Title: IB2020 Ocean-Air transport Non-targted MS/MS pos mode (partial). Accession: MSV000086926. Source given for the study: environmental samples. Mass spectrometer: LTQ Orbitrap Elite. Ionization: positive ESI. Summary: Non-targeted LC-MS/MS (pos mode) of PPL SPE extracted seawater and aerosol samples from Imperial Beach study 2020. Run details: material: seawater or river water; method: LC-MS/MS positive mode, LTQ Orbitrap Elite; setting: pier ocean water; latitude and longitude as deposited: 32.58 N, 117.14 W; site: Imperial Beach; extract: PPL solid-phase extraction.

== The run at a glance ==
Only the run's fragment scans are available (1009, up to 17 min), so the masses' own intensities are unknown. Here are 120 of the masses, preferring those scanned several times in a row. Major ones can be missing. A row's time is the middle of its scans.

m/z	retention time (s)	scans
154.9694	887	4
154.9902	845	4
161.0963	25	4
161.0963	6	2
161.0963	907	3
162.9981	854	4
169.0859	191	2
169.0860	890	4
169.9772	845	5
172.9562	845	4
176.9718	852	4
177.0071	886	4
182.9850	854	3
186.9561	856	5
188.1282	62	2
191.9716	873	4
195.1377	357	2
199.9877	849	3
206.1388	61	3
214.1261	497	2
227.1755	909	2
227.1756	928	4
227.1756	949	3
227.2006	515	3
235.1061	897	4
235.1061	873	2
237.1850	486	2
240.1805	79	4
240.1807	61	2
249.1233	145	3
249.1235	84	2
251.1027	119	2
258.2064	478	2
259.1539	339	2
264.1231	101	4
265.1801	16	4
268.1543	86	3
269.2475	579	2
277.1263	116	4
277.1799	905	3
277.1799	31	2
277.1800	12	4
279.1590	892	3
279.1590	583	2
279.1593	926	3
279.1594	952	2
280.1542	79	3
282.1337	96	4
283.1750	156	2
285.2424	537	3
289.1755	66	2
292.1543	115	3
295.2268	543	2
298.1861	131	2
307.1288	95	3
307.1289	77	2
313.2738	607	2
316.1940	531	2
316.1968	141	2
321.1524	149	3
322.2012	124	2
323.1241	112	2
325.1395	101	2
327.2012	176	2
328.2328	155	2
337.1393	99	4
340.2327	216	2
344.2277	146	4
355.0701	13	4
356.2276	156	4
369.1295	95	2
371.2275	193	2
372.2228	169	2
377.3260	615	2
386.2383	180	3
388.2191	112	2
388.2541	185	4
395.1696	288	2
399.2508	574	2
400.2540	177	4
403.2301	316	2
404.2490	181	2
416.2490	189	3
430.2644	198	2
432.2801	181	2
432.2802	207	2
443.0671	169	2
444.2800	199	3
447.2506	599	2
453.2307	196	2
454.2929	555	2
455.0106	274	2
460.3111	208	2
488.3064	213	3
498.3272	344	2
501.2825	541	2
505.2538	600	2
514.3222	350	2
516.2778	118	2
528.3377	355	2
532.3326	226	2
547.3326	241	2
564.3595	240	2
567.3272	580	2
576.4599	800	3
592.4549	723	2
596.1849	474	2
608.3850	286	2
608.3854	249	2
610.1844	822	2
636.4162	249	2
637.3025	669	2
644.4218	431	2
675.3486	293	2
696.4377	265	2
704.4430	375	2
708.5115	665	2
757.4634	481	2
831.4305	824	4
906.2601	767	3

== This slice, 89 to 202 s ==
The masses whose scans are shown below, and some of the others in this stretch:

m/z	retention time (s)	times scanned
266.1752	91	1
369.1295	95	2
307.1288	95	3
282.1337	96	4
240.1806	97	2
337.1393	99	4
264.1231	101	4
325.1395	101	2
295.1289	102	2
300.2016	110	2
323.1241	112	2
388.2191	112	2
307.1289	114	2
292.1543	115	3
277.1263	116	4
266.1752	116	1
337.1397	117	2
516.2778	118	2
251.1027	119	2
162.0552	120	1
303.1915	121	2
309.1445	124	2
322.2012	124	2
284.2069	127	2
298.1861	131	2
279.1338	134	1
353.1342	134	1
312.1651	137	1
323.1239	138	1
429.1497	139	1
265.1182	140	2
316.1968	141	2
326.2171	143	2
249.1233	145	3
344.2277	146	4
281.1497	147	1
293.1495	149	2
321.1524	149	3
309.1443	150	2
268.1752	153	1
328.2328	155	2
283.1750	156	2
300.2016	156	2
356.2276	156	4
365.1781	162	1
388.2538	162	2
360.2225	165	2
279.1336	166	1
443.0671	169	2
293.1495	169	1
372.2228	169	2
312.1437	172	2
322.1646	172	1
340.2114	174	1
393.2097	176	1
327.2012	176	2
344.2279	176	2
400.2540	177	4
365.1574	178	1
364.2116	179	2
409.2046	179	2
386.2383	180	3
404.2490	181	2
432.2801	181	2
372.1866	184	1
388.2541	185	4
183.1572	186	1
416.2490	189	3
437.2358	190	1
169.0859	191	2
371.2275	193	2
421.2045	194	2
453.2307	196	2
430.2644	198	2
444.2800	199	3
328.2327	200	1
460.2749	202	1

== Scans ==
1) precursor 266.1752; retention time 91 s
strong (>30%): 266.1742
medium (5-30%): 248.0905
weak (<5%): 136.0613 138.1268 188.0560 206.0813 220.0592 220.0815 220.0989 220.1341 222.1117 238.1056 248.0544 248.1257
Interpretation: Tentative composition C15H24NO3+. This spectrum alone may not be enough to confirm it.

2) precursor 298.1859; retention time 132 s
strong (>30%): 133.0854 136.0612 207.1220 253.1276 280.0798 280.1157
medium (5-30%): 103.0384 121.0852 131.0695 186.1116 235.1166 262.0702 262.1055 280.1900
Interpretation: Composition C12H28NO7+; not identified further. A better scan would help confirm this.

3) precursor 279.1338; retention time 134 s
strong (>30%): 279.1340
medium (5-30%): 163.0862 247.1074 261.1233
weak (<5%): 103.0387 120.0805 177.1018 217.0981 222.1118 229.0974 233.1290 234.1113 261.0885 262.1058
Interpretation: Composition C14H19N2O4+; not identified further.

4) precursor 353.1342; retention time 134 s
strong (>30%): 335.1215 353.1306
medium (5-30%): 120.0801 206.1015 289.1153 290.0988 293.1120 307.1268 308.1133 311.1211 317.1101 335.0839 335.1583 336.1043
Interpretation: Reads as metal adduct ion.

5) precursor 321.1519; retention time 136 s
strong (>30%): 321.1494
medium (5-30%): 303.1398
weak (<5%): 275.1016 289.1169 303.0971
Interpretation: Neutral losses: H2O to 303.1398. Candidate ion formulas, none certain: C18H25O3S+, score 0.46.

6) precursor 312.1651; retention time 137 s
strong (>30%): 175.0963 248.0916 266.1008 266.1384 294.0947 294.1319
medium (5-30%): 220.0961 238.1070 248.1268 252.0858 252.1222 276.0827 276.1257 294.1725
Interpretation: Tentative composition C12H26NO8+. A better scan would help confirm this.

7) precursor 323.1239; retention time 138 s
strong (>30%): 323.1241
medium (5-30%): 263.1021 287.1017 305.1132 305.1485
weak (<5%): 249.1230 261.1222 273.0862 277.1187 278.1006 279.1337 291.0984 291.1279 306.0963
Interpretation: Composition C15H19N2O6+; not identified further.

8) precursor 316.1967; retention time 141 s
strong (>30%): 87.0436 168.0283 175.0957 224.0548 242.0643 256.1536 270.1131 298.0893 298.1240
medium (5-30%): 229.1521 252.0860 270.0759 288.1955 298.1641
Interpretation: By mass alone: 87.0436 C4H7O2+.

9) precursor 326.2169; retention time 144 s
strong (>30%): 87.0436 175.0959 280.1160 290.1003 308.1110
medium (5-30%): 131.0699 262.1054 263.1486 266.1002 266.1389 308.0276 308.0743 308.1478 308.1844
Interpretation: Tentative composition C14H32NO7+. A better scan would help confirm this.

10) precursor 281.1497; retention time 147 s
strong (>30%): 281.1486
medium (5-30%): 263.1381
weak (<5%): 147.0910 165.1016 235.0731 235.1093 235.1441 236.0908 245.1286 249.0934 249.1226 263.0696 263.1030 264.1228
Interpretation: Tentative composition C14H21N2O4+.
Annotated peaks:
147.0910 = C9H11N2+
165.1016 = C9H13N2O+
236.0908 = C12H14NO4+
249.1226 = C13H17N2O3+
263.1381 = C14H19N2O3+
264.1228 = C14H18NO4+
281.1486 = C14H21N2O4+ precursor

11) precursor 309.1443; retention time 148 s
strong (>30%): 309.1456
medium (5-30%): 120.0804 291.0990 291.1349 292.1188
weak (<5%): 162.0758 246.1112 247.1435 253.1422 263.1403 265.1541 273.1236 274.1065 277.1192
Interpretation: Neutral losses: H2O + NH3 to 274.1065, CO2 to 265.1541. By mass alone: 162.0758 C6H12NO4+, 120.0804 C8H10N+.

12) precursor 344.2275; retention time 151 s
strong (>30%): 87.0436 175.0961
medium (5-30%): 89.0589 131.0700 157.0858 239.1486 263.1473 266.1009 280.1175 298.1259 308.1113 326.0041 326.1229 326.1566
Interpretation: Tentative composition C14H34NO8+.
Annotated peaks:
87.0436 = C4H7O2+
89.0589 = C4H9O2+
131.0700 = C6H11O3+
157.0858 = C8H13O3+
175.0961 = C8H15O4+
239.1486 = C10H23O6+
263.1473 = C12H23O6+

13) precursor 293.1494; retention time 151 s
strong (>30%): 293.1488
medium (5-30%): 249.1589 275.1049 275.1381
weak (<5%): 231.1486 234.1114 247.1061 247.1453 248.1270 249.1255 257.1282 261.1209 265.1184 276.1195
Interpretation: Tentatively Epiderstatin, CC1CC(C)C(O)=NC1=CC(=O)CC1CC(=O)N=C(O)C1 (C15H20N2O4, [M+H]+).
Candidates for C15H20N2O4 [M+H]+, with the chance of each:
Epiderstatin, CC1CC(C)C(O)=NC1=CC(=O)CC1CC(=O)N=C(O)C1: 0.55
CC1(C)CC(=N)C(=C(O)CC2CC(=O)NC(=O)C2)C(=O)C1: 0.03
something else: 0.42
Annotated peaks:
231.1486 = C14H19N2O+
234.1114 = C13H16NO3+
247.1061 = C13H15N2O3+
248.1270 = C14H18NO3+
249.1589 = C14H21N2O2+
257.1282 = C15H17N2O2+
275.1381 = C15H19N2O3+
293.1488 = C15H21N2O4+ precursor

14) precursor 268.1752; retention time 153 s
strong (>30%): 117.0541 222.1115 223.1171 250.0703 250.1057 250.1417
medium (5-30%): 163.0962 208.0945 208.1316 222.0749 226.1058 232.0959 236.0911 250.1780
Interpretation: Composition C11H26NO6+; not identified further. A better scan would help confirm this.

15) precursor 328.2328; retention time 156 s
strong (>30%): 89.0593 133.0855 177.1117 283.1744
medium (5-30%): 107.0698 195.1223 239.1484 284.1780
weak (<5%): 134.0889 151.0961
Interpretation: Likely formula C14H30O7 ([M+NH4]+, ion C14H34NO7+). Likely class: Organooxygen compounds.
Candidates for C14H30O7 [M+NH4]+, with the chance of each:
CCOCCOCCOCCOCCOCCOCCO: 0.61
something else: 0.39
Annotated peaks:
89.0593 = C4H9O2+
107.0698 = C4H11O3+
133.0855 = C6H13O3+
151.0961 = C6H15O4+
177.1117 = C8H17O4+
195.1223 = C8H19O5+
239.1484 = C10H23O6+
283.1744 = C12H27O7+

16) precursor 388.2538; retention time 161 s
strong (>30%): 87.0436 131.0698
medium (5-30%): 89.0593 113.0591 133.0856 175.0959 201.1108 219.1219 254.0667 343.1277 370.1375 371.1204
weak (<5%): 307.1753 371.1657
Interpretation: [M+NH4]+ of C16H34O9; a weak lead is Octaethylene glycol, OCCOCCOCCOCCOCCOCCOCCOCCO or something close to it.
Candidates for C16H34O9 [M+NH4]+, with the chance of each:
Octaethylene glycol, OCCOCCOCCOCCOCCOCCOCCOCCO: 0.38
something else: 0.62
Annotated peaks:
87.0436 = C4H7O2+
89.0593 = C4H9O2+
113.0591 = C6H9O2+
131.0698 = C6H11O3+
133.0856 = C6H13O3+
175.0959 = C8H15O4+
201.1108 = C10H17O4+

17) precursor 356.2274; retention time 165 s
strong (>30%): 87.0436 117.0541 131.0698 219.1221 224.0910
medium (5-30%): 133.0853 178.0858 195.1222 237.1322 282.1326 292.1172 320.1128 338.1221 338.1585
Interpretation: Likely formula C15H30O8 ([M+NH4]+, ion C15H34NO8+).

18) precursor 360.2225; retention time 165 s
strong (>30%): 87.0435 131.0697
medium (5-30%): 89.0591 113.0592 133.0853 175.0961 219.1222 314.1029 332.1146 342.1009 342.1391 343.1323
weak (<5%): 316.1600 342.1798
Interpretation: Tentative composition C14H34NO9+. This ion alone may not settle the call.
Annotated peaks:
87.0435 = C4H7O2+
89.0591 = C4H9O2+
113.0592 = C6H9O2+
131.0697 = C6H11O3+
133.0853 = C6H13O3+
175.0961 = C8H15O4+

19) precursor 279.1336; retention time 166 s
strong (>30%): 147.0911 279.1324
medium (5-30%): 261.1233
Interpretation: [M+H]+ of C14H18N2O4, probably alpha-ribazole, Cc1cc2ncn(C3OC(CO)C(O)C3O)c2cc1C.
Candidates for C14H18N2O4 [M+H]+, with the chance of each:
alpha-ribazole, Cc1cc2ncn(C3OC(CO)C(O)C3O)c2cc1C: 0.81
something else: 0.19
Annotated peaks:
147.0911 = C9H11N2+
279.1324 = C14H19N2O4+ precursor

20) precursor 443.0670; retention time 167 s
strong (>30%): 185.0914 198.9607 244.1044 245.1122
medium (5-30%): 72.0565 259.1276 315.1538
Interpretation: Candidate ion formulas, none certain: C18H20ClN2O7S+, score 0.09.

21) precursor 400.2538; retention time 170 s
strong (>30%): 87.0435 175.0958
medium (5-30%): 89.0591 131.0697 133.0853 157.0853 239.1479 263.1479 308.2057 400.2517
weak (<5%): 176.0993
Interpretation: Likely formula C17H34O9 ([M+NH4]+, ion C17H38NO9+).
Annotated peaks:
87.0435 = C4H7O2+
89.0591 = C4H9O2+
131.0697 = C6H11O3+
133.0853 = C6H13O3+
157.0853 = C8H13O3+
175.0958 = C8H15O4+
239.1479 = C10H23O6+
308.2057 = C14H30NO6+
400.2517 = C17H38NO9+ precursor

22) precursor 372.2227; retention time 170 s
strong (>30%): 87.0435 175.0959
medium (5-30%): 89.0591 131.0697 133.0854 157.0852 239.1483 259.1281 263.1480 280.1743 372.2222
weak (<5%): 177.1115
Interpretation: Likely formula C15H30O9 ([M+NH4]+, ion C15H34NO9+).
Candidates for C15H30O9 [M+NH4]+, with the chance of each:
O=C(O)CCOCCOCCOCCOCCOCCOCCO: 0.33
something else: 0.67
Annotated peaks:
87.0435 = C4H7O2+
89.0591 = C4H9O2+
131.0697 = C6H11O3+
133.0854 = C6H13O3+
157.0852 = C8H13O3+
175.0959 = C8H15O4+
177.1115 = C8H17O4+
239.1483 = C10H23O6+
263.1480 = C12H23O6+
280.1743 = C12H26NO6+
372.2222 = C15H34NO9+ precursor

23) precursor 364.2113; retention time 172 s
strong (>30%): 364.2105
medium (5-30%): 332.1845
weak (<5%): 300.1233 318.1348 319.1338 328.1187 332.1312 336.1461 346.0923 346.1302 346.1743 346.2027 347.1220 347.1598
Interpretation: Tentative composition C20H30NO5+. A better scan would help confirm this.

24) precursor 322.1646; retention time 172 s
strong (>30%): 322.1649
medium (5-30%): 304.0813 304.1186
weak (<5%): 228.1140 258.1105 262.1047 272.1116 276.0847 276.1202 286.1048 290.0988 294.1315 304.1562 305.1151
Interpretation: Neutral losses: C2H4 to 294.1315.

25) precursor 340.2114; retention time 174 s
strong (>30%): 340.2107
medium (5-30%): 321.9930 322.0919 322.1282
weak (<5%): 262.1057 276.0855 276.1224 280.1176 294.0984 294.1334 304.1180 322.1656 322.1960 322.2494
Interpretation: Likely calcium adduct ion: CaC12H34N3O5+.

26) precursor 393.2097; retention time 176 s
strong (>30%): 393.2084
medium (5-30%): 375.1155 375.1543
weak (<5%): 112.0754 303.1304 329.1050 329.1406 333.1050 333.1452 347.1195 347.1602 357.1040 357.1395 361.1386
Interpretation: Tentative composition C16H34NaO9+. This ion alone may not settle the call.

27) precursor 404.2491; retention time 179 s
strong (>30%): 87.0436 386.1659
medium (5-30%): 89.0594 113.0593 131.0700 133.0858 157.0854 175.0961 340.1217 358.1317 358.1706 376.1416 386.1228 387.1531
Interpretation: Tentative composition C16H38NO10+. This ion alone may not settle the call.
Annotated peaks:
87.0436 = C4H7O2+
89.0594 = C4H9O2+
113.0593 = C6H9O2+
131.0700 = C6H11O3+
133.0858 = C6H13O3+
157.0854 = C8H13O3+
175.0961 = C8H15O4+

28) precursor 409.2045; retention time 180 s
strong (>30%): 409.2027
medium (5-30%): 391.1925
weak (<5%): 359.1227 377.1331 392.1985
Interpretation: Neutral losses: H2O to 391.1925. Candidate ion formulas, none certain: C23H26FN4O2+, score 0.38; C25H30ClN2O+, score 0.14.

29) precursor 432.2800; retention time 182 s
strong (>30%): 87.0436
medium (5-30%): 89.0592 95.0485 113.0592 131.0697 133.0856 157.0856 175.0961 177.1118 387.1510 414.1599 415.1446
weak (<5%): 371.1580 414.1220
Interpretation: Likely Nonaethylene glycol, OCCOCCOCCOCCOCCOCCOCCOCCOCCO or a close isomer (C18H38O10, [M+NH4]+).
Candidates for C18H38O10 [M+NH4]+, with the chance of each:
Nonaethylene glycol, OCCOCCOCCOCCOCCOCCOCCOCCOCCO: 0.38
something else: 0.62
Annotated peaks:
87.0436 = C4H7O2+
89.0592 = C4H9O2+
95.0485 = C6H7O+
113.0592 = C6H9O2+
131.0697 = C6H11O3+
133.0856 = C6H13O3+
157.0856 = C8H13O3+
175.0961 = C8H15O4+
177.1118 = C8H17O4+

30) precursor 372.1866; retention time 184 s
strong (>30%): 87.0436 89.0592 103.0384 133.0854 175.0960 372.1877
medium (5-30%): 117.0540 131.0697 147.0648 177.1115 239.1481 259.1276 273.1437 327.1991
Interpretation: By mass alone: 147.0648 C6H11O4+, 133.0854 C6H13O3+, 131.0697 C6H11O3+, 117.0540 C5H9O3+, 103.0384 C4H7O3+, 89.0592 C4H9O2+, 87.0436 C4H7O2+. Candidate ion formulas, none certain: C14H30NO10+, score 0.48.

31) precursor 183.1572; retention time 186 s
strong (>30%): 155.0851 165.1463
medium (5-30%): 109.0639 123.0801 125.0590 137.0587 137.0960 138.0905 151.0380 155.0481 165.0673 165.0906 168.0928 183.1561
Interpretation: Neutral losses: H2O to 165.1463.

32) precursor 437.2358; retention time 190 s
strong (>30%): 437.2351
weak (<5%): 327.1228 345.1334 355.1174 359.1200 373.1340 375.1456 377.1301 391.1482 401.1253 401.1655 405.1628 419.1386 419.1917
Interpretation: Composition C18H38NaO10+; not identified further. This ion alone may not settle the call.

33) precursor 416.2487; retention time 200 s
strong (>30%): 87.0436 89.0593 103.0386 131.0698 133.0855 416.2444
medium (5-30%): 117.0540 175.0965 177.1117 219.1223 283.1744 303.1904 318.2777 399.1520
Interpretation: By mass alone: 133.0855 C6H13O3+, 131.0698 C6H11O3+, 117.0540 C5H9O3+, 103.0386 C4H7O3+, 89.0593 C4H9O2+, 87.0436 C4H7O2+. Candidate ion formulas, none certain: C17H38NO10+, score 0.42.

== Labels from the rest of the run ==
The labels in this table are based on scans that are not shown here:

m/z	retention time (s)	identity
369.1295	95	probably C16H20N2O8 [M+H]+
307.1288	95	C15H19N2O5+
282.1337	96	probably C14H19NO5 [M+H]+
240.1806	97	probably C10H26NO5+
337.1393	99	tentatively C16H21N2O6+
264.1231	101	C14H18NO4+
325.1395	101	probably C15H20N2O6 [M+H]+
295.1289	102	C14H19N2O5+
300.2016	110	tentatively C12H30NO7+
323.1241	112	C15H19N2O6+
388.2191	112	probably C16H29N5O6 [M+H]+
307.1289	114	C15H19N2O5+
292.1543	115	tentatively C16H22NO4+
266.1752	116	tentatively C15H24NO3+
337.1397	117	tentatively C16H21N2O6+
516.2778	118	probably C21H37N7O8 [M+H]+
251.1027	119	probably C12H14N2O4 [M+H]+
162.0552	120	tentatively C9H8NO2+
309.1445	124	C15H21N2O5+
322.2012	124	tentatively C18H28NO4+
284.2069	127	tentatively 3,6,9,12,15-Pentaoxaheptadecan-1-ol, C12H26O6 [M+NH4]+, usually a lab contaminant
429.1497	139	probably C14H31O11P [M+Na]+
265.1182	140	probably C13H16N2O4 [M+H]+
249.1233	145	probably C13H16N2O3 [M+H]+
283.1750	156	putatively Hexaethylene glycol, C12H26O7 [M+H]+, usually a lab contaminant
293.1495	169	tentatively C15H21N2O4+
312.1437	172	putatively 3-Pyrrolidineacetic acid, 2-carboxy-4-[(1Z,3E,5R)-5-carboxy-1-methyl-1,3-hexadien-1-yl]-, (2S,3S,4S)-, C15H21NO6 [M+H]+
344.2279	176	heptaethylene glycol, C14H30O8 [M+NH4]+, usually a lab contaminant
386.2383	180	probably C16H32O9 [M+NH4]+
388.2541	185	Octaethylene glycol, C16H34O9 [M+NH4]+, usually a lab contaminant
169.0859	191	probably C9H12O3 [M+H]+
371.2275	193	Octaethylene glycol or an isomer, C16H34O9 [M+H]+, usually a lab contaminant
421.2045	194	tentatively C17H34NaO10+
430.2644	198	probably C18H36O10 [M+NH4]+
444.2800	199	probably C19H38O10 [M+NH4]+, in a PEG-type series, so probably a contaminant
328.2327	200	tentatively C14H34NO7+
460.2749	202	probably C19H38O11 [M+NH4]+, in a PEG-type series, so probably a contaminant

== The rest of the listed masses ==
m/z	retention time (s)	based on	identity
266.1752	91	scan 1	tentatively C15H24NO3+
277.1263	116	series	likely an ethoxylated polymer, in a series 44.026 Da apart in neutral mass
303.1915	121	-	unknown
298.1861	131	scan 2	probably C12H28NO7+
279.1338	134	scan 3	probably C14H19N2O4+
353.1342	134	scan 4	probably a metal adduct ion
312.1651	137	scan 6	tentatively C12H26NO8+
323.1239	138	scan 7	probably C15H19N2O6+
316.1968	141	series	likely an ethoxylated polymer, in a series 44.026 Da apart in neutral mass
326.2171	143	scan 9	tentatively C14H32NO7+
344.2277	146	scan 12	tentatively C14H34NO8+
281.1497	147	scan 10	tentatively C14H21N2O4+
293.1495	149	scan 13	tentatively Epiderstatin, C15H20N2O4 [M+H]+
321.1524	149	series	likely an ethoxylated polymer, in a series 44.026 Da apart in neutral mass
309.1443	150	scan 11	unknown
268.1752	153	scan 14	probably C11H26NO6+
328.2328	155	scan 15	probably C14H30O7 [M+NH4]+
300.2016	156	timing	probably [M+NH4]+ of the molecule that gives 283.1750 (putatively Hexaethylene glycol), usually a lab contaminant
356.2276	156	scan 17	probably C15H30O8 [M+NH4]+, in a PEG-type series, so probably a contaminant
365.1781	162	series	likely an ethoxylated polymer, in a series 44.026 Da apart in neutral mass
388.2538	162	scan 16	tentatively Octaethylene glycol or an isomer, C16H34O9 [M+NH4]+, usually a lab contaminant
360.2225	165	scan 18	tentatively C14H34NO9+, in a PEG-type series, so probably a contaminant
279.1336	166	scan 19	likely alpha-ribazole, C14H18N2O4 [M+H]+
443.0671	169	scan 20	unknown
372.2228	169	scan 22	probably C15H30O9 [M+NH4]+, in a PEG-type series, so probably a contaminant
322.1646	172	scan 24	unknown
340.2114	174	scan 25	probably a calcium adduct ion
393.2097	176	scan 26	tentatively C16H34NaO9+
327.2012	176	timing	probably [M+H]+ of the molecule that gives 344.2279 (heptaethylene glycol), usually a lab contaminant
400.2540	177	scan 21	probably C17H34O9 [M+NH4]+, in a PEG-type series, so probably a contaminant
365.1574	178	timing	probably [M+K]+ of the molecule that gives 344.2279 (heptaethylene glycol), usually a lab contaminant
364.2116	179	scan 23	tentatively C20H30NO5+
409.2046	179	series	likely an ethoxylated polymer, in a series 44.026 Da apart in neutral mass
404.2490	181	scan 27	tentatively C16H38NO10+, in a PEG-type series, so probably a contaminant
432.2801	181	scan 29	likely Nonaethylene glycol or an isomer, C18H38O10 [M+NH4]+, usually a lab contaminant
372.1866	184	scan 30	unknown
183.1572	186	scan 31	unknown
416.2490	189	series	likely an ethoxylated polymer, in a series 44.026 Da apart in neutral mass
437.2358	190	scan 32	probably C18H38NaO10+
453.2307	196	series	likely an ethoxylated polymer, in a series 44.026 Da apart in neutral mass

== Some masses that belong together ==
- At 156 s, 2 masses probably come from one molecule, putatively Hexaethylene glycol (C12H26O7), usually a lab contaminant: 283.1750 [M+H]+ and 300.2016 [M+NH4]+.
- At 176 s, 3 masses probably come from one molecule, heptaethylene glycol (C14H30O8), usually a lab contaminant: 344.2279 [M+NH4]+, 327.2012 [M+H]+ and 365.1574 [M+K]+.